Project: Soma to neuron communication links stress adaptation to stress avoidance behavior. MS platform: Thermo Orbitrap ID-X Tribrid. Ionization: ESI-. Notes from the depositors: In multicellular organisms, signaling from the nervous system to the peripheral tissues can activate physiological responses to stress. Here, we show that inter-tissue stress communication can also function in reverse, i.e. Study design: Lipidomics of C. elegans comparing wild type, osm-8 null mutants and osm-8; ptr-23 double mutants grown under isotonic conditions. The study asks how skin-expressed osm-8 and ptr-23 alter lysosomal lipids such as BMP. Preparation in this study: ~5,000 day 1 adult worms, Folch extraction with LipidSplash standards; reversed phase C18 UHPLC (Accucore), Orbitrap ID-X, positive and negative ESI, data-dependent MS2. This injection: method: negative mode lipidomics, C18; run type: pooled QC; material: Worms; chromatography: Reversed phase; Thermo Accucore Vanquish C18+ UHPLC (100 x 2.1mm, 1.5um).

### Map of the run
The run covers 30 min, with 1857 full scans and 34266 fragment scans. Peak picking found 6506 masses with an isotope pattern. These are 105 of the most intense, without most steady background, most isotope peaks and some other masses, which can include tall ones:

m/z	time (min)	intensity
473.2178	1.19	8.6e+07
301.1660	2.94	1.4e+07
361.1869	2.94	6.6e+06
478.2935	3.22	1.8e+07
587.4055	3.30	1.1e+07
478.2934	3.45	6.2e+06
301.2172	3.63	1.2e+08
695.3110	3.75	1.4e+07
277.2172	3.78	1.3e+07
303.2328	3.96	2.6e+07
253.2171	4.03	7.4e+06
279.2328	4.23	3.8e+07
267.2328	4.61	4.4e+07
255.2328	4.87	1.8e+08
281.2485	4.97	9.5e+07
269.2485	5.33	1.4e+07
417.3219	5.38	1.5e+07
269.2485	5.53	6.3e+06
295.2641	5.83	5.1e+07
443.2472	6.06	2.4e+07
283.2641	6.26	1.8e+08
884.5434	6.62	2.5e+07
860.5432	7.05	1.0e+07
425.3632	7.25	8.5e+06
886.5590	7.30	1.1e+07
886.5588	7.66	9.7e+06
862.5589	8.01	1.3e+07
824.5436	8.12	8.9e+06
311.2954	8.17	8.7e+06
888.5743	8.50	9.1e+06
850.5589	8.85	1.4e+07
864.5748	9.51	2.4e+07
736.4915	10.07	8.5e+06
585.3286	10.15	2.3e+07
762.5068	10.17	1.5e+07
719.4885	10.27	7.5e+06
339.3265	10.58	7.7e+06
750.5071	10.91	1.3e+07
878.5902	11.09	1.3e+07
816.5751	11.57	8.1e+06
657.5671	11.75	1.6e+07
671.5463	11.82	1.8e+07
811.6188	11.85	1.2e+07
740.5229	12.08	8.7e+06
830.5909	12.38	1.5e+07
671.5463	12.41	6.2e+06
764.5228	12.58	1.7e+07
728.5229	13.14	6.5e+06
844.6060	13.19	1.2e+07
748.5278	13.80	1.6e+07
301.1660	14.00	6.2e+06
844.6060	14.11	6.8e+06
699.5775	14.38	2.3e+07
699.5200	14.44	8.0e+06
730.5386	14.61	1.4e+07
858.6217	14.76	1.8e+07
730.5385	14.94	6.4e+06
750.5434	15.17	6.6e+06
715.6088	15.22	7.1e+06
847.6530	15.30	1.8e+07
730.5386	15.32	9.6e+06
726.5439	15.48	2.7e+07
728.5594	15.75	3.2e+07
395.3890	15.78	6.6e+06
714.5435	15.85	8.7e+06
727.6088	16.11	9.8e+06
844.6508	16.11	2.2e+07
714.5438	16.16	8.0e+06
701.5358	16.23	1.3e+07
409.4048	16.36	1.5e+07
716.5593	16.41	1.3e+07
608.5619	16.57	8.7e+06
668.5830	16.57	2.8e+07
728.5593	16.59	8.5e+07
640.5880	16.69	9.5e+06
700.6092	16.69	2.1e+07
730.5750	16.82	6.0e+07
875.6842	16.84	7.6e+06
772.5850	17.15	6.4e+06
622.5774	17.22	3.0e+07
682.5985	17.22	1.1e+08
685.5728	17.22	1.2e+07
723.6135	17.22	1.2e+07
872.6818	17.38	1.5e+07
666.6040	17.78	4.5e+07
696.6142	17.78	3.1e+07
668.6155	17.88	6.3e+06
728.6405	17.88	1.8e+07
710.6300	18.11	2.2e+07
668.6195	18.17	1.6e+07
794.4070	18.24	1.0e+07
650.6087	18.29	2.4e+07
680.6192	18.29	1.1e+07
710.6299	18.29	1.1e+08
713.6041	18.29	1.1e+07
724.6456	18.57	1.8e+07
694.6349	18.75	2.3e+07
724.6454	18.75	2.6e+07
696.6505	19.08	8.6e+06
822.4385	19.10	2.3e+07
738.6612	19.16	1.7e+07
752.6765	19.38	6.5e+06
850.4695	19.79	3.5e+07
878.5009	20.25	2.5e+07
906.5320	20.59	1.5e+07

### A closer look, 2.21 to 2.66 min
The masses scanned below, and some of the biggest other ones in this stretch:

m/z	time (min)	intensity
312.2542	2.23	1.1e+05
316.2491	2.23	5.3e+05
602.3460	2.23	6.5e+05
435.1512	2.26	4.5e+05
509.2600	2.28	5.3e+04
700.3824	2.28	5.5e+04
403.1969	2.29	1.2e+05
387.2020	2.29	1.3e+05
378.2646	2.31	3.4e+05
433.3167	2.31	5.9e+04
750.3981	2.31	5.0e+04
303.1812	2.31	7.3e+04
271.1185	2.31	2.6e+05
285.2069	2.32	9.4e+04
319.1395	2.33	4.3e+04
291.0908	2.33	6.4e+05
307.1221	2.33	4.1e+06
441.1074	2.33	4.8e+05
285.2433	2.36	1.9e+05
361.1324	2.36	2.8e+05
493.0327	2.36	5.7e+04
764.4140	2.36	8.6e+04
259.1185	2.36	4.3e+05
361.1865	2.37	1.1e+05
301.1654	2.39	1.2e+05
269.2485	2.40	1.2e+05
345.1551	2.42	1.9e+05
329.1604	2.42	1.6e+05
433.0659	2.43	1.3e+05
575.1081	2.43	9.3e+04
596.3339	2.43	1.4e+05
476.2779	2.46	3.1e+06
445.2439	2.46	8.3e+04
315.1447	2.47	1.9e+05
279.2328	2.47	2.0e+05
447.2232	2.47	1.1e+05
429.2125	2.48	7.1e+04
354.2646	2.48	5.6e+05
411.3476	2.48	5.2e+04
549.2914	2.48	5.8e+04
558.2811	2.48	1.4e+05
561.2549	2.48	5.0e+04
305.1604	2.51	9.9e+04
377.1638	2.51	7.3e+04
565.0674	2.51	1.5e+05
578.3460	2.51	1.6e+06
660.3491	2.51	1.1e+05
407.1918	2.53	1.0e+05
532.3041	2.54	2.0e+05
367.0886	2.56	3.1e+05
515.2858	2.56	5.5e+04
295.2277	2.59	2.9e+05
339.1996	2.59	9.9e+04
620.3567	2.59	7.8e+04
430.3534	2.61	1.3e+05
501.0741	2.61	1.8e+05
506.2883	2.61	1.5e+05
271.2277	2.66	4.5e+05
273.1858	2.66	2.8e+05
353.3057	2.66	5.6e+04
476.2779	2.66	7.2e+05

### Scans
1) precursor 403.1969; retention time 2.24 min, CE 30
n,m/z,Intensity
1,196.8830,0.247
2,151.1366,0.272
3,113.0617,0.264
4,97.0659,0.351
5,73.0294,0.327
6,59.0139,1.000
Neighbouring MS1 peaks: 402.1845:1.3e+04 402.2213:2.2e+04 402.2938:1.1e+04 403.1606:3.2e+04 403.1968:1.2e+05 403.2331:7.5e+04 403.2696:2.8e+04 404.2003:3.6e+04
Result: Composition C19H31O9-; not identified further.
Peak formulas, by exact mass: 113.0617 C6H9O2-; 97.0659 C6H9O-; 73.0294 C3H5O2-; 59.0139 C2H3O2-

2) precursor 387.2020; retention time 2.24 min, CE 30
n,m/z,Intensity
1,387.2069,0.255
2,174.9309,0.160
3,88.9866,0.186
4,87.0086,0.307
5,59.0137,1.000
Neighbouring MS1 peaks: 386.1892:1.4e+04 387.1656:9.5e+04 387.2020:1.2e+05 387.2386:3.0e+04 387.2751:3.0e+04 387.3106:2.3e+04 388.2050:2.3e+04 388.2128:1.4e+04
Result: Composition C19H31O8-; not identified further.
Peak formulas, by exact mass: 387.2069 C19H31O8- (precursor); 87.0086 C3H3O3-; 59.0137 C2H3O2-

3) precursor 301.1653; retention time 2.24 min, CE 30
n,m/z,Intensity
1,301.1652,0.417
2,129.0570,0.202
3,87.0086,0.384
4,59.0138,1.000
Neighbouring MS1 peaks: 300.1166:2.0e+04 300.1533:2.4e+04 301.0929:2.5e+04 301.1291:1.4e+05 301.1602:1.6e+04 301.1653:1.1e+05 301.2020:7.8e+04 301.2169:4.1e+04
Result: Composition C15H25O6-; not identified further.
Peak formulas, by exact mass: 301.1652 C15H25O6- (precursor); 87.0086 C3H3O3-; 59.0138 C2H3O2-

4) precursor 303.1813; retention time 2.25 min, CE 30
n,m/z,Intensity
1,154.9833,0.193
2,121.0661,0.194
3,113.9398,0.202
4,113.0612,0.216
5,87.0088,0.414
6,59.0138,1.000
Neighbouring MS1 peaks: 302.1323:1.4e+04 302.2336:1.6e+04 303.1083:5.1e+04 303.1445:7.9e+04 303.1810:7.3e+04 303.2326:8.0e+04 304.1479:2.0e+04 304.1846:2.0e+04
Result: Composition C15H27O6-; not identified further.
Peak formulas, by exact mass: 121.0661 C8H9O-; 113.0612 C6H9O2-; 87.0088 C3H3O3-; 59.0138 C2H3O2-

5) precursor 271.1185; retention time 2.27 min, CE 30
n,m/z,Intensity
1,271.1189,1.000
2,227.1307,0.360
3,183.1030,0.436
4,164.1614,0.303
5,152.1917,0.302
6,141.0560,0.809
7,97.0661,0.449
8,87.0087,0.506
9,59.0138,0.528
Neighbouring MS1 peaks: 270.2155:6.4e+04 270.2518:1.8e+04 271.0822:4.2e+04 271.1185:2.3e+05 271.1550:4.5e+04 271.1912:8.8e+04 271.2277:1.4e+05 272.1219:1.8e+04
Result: Composition C13H19O6-; not identified further.
Peak formulas, by exact mass: 271.1189 C13H19O6- (precursor); 183.1030 C10H15O3- (C3H4O3 lost); 141.0560 C7H9O3-; 97.0661 C6H9O-; 87.0087 C3H3O3-; 59.0138 C2H3O2-

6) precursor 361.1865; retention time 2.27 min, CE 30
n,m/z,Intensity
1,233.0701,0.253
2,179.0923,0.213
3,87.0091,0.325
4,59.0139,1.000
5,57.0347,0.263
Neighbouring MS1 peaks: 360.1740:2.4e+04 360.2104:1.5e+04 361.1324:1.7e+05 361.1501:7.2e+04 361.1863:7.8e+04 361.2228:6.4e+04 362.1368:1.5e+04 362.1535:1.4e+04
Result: Composition C17H29O8-; not identified further.
Peak formulas, by exact mass: 179.0923 C7H15O5-; 87.0091 C3H3O3-; 59.0139 C2H3O2-; 57.0347 C3H5O-

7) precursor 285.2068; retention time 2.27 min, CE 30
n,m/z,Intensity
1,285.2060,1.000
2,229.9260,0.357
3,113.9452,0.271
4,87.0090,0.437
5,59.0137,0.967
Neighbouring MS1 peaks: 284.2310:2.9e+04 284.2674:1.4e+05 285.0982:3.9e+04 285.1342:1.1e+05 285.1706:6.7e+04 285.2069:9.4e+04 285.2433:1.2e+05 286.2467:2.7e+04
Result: Composition C16H29O4-; not identified further.
Peak formulas, by exact mass: 285.2060 C16H29O4- (precursor); 87.0090 C3H3O3-; 59.0137 C2H3O2-

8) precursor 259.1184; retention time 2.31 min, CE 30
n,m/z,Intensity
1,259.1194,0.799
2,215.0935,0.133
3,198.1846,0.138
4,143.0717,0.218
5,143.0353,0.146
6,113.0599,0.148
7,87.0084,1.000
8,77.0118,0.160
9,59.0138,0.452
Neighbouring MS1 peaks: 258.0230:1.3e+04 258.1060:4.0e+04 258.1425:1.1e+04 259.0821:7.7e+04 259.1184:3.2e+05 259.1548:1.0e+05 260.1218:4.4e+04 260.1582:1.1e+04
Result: Composition C12H19O6-; not identified further.
Peak formulas, by exact mass: 259.1194 C12H19O6- (precursor); 143.0717 C7H11O3-; 143.0353 C6H7O4-; 113.0599 C6H9O2-; 87.0084 C3H3O3-; 59.0138 C2H3O2-

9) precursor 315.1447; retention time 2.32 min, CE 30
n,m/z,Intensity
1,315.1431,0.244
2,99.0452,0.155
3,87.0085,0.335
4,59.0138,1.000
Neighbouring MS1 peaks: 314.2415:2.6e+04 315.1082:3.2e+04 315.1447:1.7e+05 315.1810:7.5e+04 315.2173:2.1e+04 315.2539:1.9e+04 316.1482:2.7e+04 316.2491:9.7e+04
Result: Composition C15H23O7-; not identified further.
Peak formulas, by exact mass: 315.1431 C15H23O7- (precursor); 99.0452 C5H7O2-; 87.0085 C3H3O3-; 59.0138 C2H3O2-

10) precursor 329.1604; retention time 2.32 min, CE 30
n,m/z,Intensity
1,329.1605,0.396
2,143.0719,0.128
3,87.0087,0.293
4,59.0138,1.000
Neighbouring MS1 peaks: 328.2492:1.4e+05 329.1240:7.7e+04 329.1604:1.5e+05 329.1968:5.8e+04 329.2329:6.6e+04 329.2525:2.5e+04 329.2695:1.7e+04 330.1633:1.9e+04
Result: Composition C16H25O7-; not identified further. Another ion of the same compound would help confirm this.
Peak formulas, by exact mass: 329.1605 C16H25O7- (precursor); 143.0719 C7H11O3-; 87.0087 C3H3O3-; 59.0138 C2H3O2-

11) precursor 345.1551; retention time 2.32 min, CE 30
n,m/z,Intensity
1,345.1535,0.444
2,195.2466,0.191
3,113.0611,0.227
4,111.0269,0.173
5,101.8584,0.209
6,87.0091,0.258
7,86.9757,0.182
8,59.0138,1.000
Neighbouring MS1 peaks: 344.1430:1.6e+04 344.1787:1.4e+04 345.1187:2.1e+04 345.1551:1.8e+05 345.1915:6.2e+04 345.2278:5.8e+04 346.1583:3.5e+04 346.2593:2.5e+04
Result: Composition C16H25O8-; not identified further.
Peak formulas, by exact mass: 345.1535 C16H25O8- (precursor); 113.0611 C6H9O2-; 87.0091 C3H3O3-; 59.0138 C2H3O2-

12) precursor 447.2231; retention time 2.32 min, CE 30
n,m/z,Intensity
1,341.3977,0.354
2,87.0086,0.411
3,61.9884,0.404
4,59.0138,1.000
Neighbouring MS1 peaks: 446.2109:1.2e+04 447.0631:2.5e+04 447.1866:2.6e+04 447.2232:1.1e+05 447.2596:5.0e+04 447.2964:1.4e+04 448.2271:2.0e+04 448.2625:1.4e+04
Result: Composition C21H35O10-; not identified further.
Peak formulas, by exact mass: 87.0086 C3H3O3-; 59.0138 C2H3O2-

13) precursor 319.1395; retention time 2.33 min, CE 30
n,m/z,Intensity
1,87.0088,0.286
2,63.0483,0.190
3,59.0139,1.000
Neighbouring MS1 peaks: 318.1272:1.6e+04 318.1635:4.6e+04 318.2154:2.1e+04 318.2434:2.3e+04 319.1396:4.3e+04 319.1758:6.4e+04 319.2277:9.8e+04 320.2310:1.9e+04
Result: Composition C14H23O8-; not identified further.
Peak formulas, by exact mass: 87.0088 C3H3O3-; 59.0139 C2H3O2-

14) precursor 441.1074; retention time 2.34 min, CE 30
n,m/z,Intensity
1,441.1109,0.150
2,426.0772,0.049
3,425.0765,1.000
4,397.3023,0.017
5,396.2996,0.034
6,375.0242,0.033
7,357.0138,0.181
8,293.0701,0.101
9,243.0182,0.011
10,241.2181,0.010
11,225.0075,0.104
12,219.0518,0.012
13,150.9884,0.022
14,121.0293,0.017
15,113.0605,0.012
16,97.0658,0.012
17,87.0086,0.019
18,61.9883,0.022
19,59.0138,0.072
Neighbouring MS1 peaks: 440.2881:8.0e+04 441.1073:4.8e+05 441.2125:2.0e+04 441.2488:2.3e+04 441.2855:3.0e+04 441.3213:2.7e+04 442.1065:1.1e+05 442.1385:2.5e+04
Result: Candidate ion formulas, none certain: C17H21N4O8S- 0.14.

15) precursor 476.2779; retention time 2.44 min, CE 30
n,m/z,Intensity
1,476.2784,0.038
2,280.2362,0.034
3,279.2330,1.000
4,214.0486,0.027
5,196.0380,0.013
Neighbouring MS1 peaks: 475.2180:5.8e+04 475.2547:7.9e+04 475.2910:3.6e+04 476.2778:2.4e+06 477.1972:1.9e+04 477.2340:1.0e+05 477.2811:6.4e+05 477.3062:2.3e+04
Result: Likely formula C23H44NO7P ([M-H]-, ion C23H43NO7P-). Likely class: Glycerophospholipids.
Peak formulas, by exact mass: 476.2784 C23H43NO7P- (precursor); 279.2330 C18H31O2-

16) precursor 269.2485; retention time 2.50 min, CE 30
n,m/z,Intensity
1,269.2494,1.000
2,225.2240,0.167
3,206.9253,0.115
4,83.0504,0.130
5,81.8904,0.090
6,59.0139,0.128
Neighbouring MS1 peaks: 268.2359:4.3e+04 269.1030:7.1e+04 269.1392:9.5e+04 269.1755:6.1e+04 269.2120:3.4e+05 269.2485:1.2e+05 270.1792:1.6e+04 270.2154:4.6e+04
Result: Best ion formula, uncertain: C17H33O2-. The spectrum may be mixed.

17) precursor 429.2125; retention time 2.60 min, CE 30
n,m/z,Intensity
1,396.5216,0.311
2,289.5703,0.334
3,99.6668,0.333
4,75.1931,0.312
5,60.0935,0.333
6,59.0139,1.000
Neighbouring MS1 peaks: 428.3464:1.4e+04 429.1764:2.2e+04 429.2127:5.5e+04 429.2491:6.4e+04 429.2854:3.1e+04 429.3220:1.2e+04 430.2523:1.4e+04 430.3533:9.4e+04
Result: Composition C21H33O9-; not identified further. This scan alone may not settle the call. Some main peaks are unassigned, so the spectrum may be mixed. The spectrum may be mixed.

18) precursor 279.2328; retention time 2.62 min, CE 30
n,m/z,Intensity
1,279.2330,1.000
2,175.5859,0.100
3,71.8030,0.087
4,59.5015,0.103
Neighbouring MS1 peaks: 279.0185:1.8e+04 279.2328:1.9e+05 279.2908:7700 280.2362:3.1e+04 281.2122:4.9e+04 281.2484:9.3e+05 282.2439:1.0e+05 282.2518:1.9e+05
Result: Best ion formula, uncertain: C18H31O2-. This scan alone may not settle the call.

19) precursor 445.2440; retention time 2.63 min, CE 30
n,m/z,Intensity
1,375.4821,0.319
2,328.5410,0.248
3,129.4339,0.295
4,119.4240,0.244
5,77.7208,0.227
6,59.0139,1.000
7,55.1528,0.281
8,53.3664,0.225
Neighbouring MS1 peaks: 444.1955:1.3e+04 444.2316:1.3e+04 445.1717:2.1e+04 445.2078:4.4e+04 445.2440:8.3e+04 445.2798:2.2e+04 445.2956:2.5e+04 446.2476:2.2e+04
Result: Best ion formula, uncertain: C22H37O9-. This scan alone may not settle the call. Some main peaks are unassigned, so the spectrum may be mixed. The spectrum may be mixed.

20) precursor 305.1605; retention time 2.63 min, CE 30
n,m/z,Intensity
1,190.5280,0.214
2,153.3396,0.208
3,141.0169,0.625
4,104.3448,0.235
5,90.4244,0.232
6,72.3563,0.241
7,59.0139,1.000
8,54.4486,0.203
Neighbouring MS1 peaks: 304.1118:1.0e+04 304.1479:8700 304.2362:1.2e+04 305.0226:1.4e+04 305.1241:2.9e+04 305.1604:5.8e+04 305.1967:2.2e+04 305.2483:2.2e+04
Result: Best ion formula, uncertain: C14H25O7-. This scan alone may not settle the call. Some main peaks are unassigned, so the spectrum may be mixed. The spectrum may be mixed.

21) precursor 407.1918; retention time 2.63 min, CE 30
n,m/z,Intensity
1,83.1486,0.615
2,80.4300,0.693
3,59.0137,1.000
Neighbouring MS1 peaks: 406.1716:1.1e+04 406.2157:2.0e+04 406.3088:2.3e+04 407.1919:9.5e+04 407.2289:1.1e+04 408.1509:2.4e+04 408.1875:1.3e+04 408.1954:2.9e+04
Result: Composition C18H31O10-; not identified further. This scan alone may not settle the call. Some main peaks are unassigned, so the spectrum may be mixed.

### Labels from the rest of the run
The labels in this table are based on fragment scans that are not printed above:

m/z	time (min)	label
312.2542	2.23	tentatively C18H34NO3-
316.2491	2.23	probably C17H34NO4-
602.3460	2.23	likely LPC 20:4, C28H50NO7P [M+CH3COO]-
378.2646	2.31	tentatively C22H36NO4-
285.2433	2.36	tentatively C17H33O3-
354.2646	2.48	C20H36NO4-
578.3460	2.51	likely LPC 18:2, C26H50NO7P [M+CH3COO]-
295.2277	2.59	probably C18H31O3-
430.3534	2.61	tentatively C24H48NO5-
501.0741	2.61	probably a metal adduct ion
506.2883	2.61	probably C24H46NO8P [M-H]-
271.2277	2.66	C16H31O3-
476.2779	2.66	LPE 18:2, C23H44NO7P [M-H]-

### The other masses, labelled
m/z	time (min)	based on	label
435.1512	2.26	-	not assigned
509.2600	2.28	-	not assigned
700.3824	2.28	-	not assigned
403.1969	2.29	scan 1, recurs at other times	C19H31O9- (perhaps background, or a peak's tail)
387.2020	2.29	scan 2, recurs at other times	C19H31O8- (perhaps background, or a peak's tail)
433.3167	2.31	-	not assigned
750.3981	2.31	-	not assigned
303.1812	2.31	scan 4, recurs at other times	C15H27O6- (perhaps background, or a peak's tail)
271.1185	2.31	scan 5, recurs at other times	C13H19O6- (perhaps background, or a peak's tail)
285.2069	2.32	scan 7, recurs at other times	C16H29O4- (perhaps background, or a peak's tail)
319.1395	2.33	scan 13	C14H23O8-
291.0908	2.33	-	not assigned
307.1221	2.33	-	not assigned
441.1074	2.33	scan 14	not assigned
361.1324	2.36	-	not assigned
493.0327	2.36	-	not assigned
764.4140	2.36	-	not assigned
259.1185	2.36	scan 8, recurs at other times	C12H19O6- (perhaps background, or a peak's tail)
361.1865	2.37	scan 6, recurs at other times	C17H29O8- (perhaps background, or a peak's tail)
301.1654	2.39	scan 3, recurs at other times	C15H25O6- (perhaps background, or a peak's tail)
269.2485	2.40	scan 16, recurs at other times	tentatively C17H33O2- (the spectrum may be mixed) (perhaps background, or a peak's tail)
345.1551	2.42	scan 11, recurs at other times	C16H25O8- (perhaps background, or a peak's tail)
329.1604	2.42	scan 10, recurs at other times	probably C16H25O7- (perhaps background, or a peak's tail)
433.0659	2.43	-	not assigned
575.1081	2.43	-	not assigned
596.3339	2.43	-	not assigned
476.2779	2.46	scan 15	probably C23H44NO7P [M-H]-
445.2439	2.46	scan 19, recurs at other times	tentatively C22H37O9- (the spectrum may be mixed) (perhaps background, or a peak's tail)
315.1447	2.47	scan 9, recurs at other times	C15H23O7- (perhaps background, or a peak's tail)
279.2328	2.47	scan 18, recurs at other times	tentatively C18H31O2- (perhaps background, or a peak's tail)
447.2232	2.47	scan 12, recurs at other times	C21H35O10- (perhaps background, or a peak's tail)
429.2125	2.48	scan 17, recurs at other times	probably C21H33O9- (the spectrum may be mixed) (perhaps background, or a peak's tail)
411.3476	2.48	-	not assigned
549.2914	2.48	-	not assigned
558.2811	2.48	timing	probably [M-H+CH3COONa]- of the molecule that gives 476.2779 (C23H44NO7P)
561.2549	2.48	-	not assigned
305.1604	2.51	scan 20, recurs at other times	tentatively C14H25O7- (the spectrum may be mixed) (perhaps background, or a peak's tail)
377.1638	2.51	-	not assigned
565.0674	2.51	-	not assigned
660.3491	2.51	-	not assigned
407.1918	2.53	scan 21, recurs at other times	probably C18H31O10- (the spectrum may be mixed) (perhaps background, or a peak's tail)
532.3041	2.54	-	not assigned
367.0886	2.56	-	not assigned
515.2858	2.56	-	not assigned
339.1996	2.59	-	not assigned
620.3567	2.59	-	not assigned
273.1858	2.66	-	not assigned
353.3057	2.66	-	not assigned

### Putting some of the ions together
- At 2.46 min, 2 masses probably come from one molecule, C23H44NO7P: 476.2779 [M-H]- and 558.2811 [M-H+CH3COONa]-.